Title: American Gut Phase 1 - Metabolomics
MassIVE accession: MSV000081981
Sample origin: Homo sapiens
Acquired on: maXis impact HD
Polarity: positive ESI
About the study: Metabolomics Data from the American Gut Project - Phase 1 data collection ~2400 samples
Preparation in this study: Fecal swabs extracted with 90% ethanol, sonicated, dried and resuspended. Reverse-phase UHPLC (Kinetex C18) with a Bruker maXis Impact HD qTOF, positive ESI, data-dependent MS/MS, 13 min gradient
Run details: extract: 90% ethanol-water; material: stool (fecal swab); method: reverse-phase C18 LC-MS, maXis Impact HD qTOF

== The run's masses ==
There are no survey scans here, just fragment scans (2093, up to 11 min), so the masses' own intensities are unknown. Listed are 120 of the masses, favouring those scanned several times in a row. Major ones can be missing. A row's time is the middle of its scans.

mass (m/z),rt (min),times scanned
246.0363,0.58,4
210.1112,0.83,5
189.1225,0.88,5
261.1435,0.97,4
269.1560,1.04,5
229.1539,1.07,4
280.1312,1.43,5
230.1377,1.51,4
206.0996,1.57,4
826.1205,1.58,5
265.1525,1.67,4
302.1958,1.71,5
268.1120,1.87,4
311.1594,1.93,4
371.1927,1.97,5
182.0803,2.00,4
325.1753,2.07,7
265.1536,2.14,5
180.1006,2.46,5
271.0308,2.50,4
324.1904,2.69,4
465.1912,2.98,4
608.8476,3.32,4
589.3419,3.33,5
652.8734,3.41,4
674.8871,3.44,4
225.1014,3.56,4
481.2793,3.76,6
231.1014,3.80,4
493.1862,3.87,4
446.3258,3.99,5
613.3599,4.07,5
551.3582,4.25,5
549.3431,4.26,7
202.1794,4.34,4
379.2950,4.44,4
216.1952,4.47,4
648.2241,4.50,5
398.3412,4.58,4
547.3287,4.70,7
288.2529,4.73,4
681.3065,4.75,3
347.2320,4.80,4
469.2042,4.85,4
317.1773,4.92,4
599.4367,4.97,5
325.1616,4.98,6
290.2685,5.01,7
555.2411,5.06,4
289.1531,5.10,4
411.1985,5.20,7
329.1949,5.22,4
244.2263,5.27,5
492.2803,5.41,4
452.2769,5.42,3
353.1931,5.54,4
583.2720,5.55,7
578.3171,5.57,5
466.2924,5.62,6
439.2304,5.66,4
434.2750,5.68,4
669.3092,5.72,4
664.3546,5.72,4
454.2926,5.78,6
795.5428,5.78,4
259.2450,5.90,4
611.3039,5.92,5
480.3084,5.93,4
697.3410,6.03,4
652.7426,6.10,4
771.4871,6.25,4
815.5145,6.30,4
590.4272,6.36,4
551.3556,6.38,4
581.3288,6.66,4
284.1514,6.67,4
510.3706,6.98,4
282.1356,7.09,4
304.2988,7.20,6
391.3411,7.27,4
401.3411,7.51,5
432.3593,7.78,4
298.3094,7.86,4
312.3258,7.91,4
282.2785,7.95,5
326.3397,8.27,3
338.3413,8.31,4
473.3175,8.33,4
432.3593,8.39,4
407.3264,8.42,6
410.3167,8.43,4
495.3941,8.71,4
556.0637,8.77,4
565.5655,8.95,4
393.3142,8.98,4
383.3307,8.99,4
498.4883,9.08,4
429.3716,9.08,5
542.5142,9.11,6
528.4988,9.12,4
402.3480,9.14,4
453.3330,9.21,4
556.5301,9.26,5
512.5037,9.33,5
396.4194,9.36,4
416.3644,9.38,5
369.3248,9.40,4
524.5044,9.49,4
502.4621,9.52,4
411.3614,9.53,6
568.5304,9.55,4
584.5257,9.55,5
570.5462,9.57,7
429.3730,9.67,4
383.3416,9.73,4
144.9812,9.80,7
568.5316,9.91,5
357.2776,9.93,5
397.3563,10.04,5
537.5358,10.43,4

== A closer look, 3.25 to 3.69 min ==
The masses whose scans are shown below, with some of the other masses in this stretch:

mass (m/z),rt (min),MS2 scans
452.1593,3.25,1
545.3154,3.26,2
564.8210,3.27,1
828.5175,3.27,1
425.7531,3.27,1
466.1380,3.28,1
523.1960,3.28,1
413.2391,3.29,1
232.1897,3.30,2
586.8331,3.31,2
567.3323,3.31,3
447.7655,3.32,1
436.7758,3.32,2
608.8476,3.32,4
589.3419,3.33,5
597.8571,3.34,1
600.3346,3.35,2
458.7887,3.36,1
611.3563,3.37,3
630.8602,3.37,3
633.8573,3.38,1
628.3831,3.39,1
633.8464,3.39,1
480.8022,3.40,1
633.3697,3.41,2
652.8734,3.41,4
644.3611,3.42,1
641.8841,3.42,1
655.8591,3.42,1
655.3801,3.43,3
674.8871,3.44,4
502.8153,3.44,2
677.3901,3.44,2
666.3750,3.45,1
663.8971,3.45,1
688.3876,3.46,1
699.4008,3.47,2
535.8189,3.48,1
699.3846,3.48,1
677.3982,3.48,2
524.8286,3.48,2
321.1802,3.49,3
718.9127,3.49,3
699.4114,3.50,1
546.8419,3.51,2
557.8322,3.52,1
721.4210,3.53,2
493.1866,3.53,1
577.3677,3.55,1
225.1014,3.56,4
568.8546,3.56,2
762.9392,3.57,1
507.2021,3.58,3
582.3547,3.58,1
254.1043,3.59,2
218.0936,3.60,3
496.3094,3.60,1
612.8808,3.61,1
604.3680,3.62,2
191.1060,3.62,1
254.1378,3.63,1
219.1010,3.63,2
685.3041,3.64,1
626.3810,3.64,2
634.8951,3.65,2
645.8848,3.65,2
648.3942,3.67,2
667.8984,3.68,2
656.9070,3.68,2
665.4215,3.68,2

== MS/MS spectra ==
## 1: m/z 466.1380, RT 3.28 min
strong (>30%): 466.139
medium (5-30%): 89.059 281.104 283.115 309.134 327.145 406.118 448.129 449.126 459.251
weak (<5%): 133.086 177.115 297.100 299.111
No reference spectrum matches. Formula: undetermined. Mass differences fit C2H4O2 to 406.118. Low-mass fragments fit 89.059 C4H9O2+. Commonly read as 89.059 (polyethylene glycol unit), though other structures fit.

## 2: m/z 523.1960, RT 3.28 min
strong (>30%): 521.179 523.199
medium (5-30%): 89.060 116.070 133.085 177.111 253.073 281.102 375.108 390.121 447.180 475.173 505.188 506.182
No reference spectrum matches. Formula: undetermined. Low-mass fragments fit 116.070 C5H10NO2+, 89.060 C4H9O2+. Commonly read as 89.060 (polyethylene glycol unit), though other structures fit.

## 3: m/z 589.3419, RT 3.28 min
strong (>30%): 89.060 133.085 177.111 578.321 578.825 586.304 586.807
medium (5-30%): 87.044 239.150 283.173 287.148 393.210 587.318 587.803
The ion is C26H53O14+. This scan alone may not settle the call.

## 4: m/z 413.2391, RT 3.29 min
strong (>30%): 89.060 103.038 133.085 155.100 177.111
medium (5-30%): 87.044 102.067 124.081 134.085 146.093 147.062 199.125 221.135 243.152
Likely magnesium adduct ion: MgC15H39N3O6S+.

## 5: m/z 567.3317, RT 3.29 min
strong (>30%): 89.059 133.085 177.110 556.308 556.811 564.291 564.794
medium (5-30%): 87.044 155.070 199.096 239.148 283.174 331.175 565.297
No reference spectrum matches. Formula: undetermined. Low-mass fragments fit 89.059 C4H9O2+, 87.044 C4H7O2+. Commonly read as 89.059 (polyethylene glycol unit), though other structures fit.

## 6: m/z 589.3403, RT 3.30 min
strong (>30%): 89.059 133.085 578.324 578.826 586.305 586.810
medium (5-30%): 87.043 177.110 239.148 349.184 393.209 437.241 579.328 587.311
The ion is C26H53O14+. This scan alone may not settle the call.

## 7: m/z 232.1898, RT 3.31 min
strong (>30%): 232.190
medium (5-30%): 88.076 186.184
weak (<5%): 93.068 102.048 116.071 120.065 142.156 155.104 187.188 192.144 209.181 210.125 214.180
Fragments: 186.184 C11H24NO+, 120.065 C4H10NO3+, 88.076 C4H10NO+. C12H26NO3+; most likely C12H25NO3 as [M+H]+. No structure assigned.

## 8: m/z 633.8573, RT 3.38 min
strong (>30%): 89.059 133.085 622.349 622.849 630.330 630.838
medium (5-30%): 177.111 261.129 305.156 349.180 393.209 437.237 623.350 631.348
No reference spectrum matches. Formula: undetermined. Low-mass fragments fit 89.059 C4H9O2+. Commonly read as 89.059 (polyethylene glycol unit), though other structures fit.

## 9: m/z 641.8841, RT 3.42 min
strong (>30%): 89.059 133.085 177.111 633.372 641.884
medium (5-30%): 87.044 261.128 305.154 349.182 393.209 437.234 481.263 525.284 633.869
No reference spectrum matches. Formula: undetermined. Low-mass fragments fit 89.059 C4H9O2+, 87.044 C4H7O2+. Commonly read as 89.059 (polyethylene glycol unit), though other structures fit.

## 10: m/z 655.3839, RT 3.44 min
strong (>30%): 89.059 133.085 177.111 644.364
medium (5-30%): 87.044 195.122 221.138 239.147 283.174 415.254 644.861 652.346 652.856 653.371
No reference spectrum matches. Formula: undetermined. Low-mass fragments fit 89.059 C4H9O2+, 87.044 C4H7O2+. Commonly read as 89.059 (polyethylene glycol unit), though other structures fit.

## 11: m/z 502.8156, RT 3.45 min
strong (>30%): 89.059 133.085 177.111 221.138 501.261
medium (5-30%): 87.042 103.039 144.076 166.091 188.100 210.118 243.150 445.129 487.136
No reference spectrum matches. Formula: undetermined. Low-mass fragments fit 103.039 C4H7O3+, 89.059 C4H9O2+. Commonly read as 89.059 (polyethylene glycol unit), though other structures fit.

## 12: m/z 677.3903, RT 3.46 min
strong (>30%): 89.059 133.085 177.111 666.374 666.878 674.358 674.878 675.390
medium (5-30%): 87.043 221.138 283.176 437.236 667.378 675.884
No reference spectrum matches. Formula: undetermined. Low-mass fragments fit 89.059 C4H9O2+, 87.043 C4H7O2+. Commonly read as 89.059 (polyethylene glycol unit), though other structures fit.

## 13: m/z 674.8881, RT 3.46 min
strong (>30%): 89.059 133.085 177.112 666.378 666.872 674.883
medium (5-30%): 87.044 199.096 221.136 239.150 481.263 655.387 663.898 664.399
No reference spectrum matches. Formula: undetermined. Low-mass fragments fit 89.059 C4H9O2+, 87.044 C4H7O2+. Commonly read as 89.059 (polyethylene glycol unit), though other structures fit.

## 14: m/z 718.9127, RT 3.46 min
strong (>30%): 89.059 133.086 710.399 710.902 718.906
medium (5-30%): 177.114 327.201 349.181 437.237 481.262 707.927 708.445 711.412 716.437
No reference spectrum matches. Formula: undetermined. Low-mass fragments fit 89.059 C4H9O2+. Commonly read as 89.059 (polyethylene glycol unit), though other structures fit.

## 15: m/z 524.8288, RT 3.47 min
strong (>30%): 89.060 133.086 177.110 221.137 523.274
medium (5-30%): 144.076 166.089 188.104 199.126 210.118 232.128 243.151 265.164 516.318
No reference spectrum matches. Formula: undetermined. Low-mass fragments fit 89.060 C4H9O2+. Commonly read as 89.060 (polyethylene glycol unit), though other structures fit.

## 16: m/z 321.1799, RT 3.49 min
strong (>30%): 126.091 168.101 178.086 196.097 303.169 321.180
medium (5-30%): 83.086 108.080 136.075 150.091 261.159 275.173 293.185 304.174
C17H25N2O4+; most likely C17H24N2O4 as [M+H]+. No structure assigned.

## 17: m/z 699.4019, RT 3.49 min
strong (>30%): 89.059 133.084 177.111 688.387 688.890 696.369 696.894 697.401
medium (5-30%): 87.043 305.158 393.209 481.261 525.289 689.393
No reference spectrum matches. Formula: undetermined. Low-mass fragments fit 89.059 C4H9O2+, 87.043 C4H7O2+. Commonly read as 89.059 (polyethylene glycol unit), though other structures fit.

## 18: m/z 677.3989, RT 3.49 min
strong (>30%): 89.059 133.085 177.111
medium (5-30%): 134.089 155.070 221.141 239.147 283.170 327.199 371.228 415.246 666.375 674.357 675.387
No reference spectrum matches. Formula: undetermined. Low-mass fragments fit 89.059 C4H9O2+. Commonly read as 89.059 (polyethylene glycol unit), though other structures fit.

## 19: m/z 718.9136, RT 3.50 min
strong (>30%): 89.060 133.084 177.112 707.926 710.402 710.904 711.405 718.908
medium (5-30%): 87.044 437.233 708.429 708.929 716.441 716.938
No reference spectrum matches. Formula: undetermined. Low-mass fragments fit 89.060 C4H9O2+, 87.044 C4H7O2+. Commonly read as 89.060 (polyethylene glycol unit), though other structures fit.

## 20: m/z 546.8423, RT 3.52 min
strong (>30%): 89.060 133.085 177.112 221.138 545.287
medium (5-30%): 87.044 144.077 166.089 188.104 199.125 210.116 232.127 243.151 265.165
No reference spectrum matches. Formula: undetermined. Low-mass fragments fit 89.060 C4H9O2+, 87.044 C4H7O2+. Commonly read as 89.060 (polyethylene glycol unit), though other structures fit.

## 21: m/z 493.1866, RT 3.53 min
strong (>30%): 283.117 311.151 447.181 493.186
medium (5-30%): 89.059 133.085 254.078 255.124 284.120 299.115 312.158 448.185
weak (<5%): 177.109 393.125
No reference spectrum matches. Formula: undetermined. Mass differences fit CH2O2 to 447.181. Low-mass fragments fit 89.059 C4H9O2+. Commonly read as 89.059 (polyethylene glycol unit), though other structures fit.

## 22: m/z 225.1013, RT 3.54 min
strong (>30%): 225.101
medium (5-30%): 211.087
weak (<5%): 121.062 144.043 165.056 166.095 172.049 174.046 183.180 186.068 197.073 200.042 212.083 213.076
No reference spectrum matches. Candidate ion formulas, none certain: C14H13N2O+, score 0.89. Top candidate: [M+H]+ of C14H12N2O.

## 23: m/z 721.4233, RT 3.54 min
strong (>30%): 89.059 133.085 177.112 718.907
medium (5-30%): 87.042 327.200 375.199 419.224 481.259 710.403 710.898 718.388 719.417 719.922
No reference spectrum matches. Formula: undetermined. Low-mass fragments fit 89.059 C4H9O2+, 87.042 C4H7O2+. Commonly read as 89.059 (polyethylene glycol unit), though other structures fit.

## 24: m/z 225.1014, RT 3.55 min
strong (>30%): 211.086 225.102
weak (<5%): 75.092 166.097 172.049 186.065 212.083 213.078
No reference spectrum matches. Candidate ion formulas, none certain: C14H13N2O+, score 0.71. Top candidate: [M+H]+ of C14H12N2O.

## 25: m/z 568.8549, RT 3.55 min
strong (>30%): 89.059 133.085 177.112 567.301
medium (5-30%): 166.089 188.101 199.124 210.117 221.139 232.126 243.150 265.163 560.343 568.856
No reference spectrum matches. Formula: undetermined. Low-mass fragments fit 89.059 C4H9O2+. Commonly read as 89.059 (polyethylene glycol unit), though other structures fit.

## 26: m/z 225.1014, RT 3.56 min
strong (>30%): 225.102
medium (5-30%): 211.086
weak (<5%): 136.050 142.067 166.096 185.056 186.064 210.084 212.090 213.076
Tentative composition C14H13N2O+.

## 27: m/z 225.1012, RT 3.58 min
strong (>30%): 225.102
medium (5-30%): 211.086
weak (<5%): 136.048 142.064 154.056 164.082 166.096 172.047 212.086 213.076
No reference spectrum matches. Candidate ion formulas, none certain: C14H13N2O+, score 0.40. Low-mass fragments fit 142.064 C10H8N+.

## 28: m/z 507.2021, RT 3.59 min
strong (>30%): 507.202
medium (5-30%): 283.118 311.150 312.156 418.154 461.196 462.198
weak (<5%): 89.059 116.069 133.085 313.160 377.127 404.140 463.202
C22H31N6O6S+; most likely C22H30N6O6S as [M+H]+. No structure assigned.
Structure candidates for C22H30N6O6S [M+H]+, most likely first:
CCCc1nn(C)c2c(=O)[nH]c(-c3cc(S(=O)(=O)NCCN(C)CC(=O)O)ccc3OCC)nc12 (in silico): 13%
other: 87%

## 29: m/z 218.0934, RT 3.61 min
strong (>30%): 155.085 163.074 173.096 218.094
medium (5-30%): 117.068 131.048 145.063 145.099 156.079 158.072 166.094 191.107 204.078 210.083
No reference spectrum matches. Candidate ion formulas, none certain: C9H17NO3P+, score 0.32. Low-mass fragments fit 155.085 C12H11+.

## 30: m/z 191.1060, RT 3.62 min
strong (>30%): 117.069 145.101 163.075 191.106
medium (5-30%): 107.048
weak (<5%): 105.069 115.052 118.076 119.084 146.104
The ion is C12H15O2+.

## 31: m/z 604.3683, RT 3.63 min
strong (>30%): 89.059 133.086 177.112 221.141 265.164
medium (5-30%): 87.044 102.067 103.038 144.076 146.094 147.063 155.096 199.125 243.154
Tentative composition C30H54NO11+. This scan alone may not settle the call.

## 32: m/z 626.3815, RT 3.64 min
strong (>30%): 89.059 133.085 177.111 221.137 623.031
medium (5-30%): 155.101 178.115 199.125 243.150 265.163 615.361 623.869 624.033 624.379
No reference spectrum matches. Formula: undetermined. Low-mass fragments fit 89.059 C4H9O2+. Commonly read as 89.059 (polyethylene glycol unit), though other structures fit.

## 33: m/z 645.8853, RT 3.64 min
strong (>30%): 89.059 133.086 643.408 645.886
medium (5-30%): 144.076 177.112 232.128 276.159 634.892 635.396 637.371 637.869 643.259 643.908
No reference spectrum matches. Formula: undetermined. Low-mass fragments fit 89.059 C4H9O2+. Commonly read as 89.059 (polyethylene glycol unit), though other structures fit.

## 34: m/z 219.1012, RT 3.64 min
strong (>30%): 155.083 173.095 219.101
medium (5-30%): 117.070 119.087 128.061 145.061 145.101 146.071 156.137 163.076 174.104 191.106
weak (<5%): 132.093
C13H15O3+; most likely C13H14O3 as [M+H]+. No structure assigned. This scan alone may not settle the call.
Structure candidates for C13H14O3 [M+H]+, most likely first:
2-(2-methyl-3-oxo-1,2-dihydroinden-5-yl)propanoic acid, CC1Cc2ccc(C(C)C(=O)O)cc2C1=O: 11%
other: 89%

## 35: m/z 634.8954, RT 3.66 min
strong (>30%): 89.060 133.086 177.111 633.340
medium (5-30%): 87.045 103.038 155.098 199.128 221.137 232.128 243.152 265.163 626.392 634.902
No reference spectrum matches. Formula: undetermined. Low-mass fragments fit 103.038 C4H7O3+, 89.060 C4H9O2+, 87.045 C4H7O2+. Commonly read as 89.060 (polyethylene glycol unit), though other structures fit.

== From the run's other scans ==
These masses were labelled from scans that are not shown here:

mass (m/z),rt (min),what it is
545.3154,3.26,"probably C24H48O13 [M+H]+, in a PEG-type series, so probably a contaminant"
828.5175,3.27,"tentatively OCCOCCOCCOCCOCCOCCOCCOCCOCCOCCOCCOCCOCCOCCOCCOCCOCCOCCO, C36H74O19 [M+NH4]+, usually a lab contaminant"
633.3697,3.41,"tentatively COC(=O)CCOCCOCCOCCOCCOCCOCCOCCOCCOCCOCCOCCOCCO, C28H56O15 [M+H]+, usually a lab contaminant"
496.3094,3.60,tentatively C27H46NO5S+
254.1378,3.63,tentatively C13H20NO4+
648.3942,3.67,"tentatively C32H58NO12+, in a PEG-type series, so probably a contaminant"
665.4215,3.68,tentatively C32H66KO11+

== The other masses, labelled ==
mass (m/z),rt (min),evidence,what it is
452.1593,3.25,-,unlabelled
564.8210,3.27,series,"probably an ethoxylated polymer, in a series 44.026 Da apart in neutral mass"
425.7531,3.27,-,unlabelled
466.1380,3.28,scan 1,unlabelled
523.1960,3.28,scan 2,unlabelled
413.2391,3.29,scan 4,probably a magnesium adduct ion
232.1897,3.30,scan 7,probably C12H25NO3 [M+H]+
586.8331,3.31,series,"probably an ethoxylated polymer, in a series 44.026 Da apart in neutral mass"
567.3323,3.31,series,"probably an ethoxylated polymer, in a series 44.026 Da apart in neutral mass"
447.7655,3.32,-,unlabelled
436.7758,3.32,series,"probably an ethoxylated polymer, in a series 44.026 Da apart in neutral mass"
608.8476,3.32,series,"probably an ethoxylated polymer, in a series 44.026 Da apart in neutral mass"
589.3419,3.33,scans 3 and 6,"probably C26H53O14+, in a PEG-type series, so probably a contaminant"
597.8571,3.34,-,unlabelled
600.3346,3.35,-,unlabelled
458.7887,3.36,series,"probably an ethoxylated polymer, in a series 44.026 Da apart in neutral mass"
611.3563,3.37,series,"probably an ethoxylated polymer, in a series 44.026 Da apart in neutral mass"
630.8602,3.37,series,"probably an ethoxylated polymer, in a series 44.026 Da apart in neutral mass"
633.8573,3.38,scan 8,unlabelled
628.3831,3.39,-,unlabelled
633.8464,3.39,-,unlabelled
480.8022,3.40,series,"probably an ethoxylated polymer, in a series 44.026 Da apart in neutral mass"
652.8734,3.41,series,"probably an ethoxylated polymer, in a series 44.026 Da apart in neutral mass"
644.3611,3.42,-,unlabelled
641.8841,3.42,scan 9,unlabelled
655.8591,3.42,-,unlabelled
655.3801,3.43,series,"probably an ethoxylated polymer, in a series 44.026 Da apart in neutral mass"
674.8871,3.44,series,"probably an ethoxylated polymer, in a series 44.026 Da apart in neutral mass"
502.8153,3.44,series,"probably an ethoxylated polymer, in a series 44.026 Da apart in neutral mass"
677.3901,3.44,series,"probably an ethoxylated polymer, in a series 44.026 Da apart in neutral mass"
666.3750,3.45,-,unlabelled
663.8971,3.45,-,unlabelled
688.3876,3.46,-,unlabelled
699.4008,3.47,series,"probably an ethoxylated polymer, in a series 44.026 Da apart in neutral mass"
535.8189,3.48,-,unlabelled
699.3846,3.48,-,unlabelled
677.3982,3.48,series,"probably an ethoxylated polymer, in a series 44.026 Da apart in neutral mass"
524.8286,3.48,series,"probably an ethoxylated polymer, in a series 44.026 Da apart in neutral mass"
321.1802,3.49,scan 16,probably C17H24N2O4 [M+H]+
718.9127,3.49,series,"probably an ethoxylated polymer, in a series 44.026 Da apart in neutral mass"
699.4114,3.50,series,"probably an ethoxylated polymer, in a series 44.026 Da apart in neutral mass"
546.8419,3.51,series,"probably an ethoxylated polymer, in a series 44.026 Da apart in neutral mass"
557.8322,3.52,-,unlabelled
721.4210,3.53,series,"probably an ethoxylated polymer, in a series 44.026 Da apart in neutral mass"
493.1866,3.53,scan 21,unlabelled
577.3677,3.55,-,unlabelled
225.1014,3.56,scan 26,tentatively C14H13N2O+
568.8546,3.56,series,"probably an ethoxylated polymer, in a series 44.026 Da apart in neutral mass"
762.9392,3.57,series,"probably an ethoxylated polymer, in a series 44.026 Da apart in neutral mass"
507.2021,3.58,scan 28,probably C22H30N6O6S [M+H]+
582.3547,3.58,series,"probably an ethoxylated polymer, in a series 44.026 Da apart in neutral mass"
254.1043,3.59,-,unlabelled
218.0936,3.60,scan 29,unlabelled
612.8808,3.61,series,"probably an ethoxylated polymer, in a series 44.026 Da apart in neutral mass"
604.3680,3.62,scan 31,"tentatively C30H54NO11+, in a PEG-type series, so probably a contaminant"
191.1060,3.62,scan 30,C12H15O2+
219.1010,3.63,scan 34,probably C13H14O3 [M+H]+
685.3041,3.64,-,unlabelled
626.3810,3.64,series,"probably an ethoxylated polymer, in a series 44.026 Da apart in neutral mass"
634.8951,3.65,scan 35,unlabelled
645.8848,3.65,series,"probably an ethoxylated polymer, in a series 44.026 Da apart in neutral mass"
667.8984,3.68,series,"probably an ethoxylated polymer, in a series 44.026 Da apart in neutral mass"
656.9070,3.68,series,"probably an ethoxylated polymer, in a series 44.026 Da apart in neutral mass"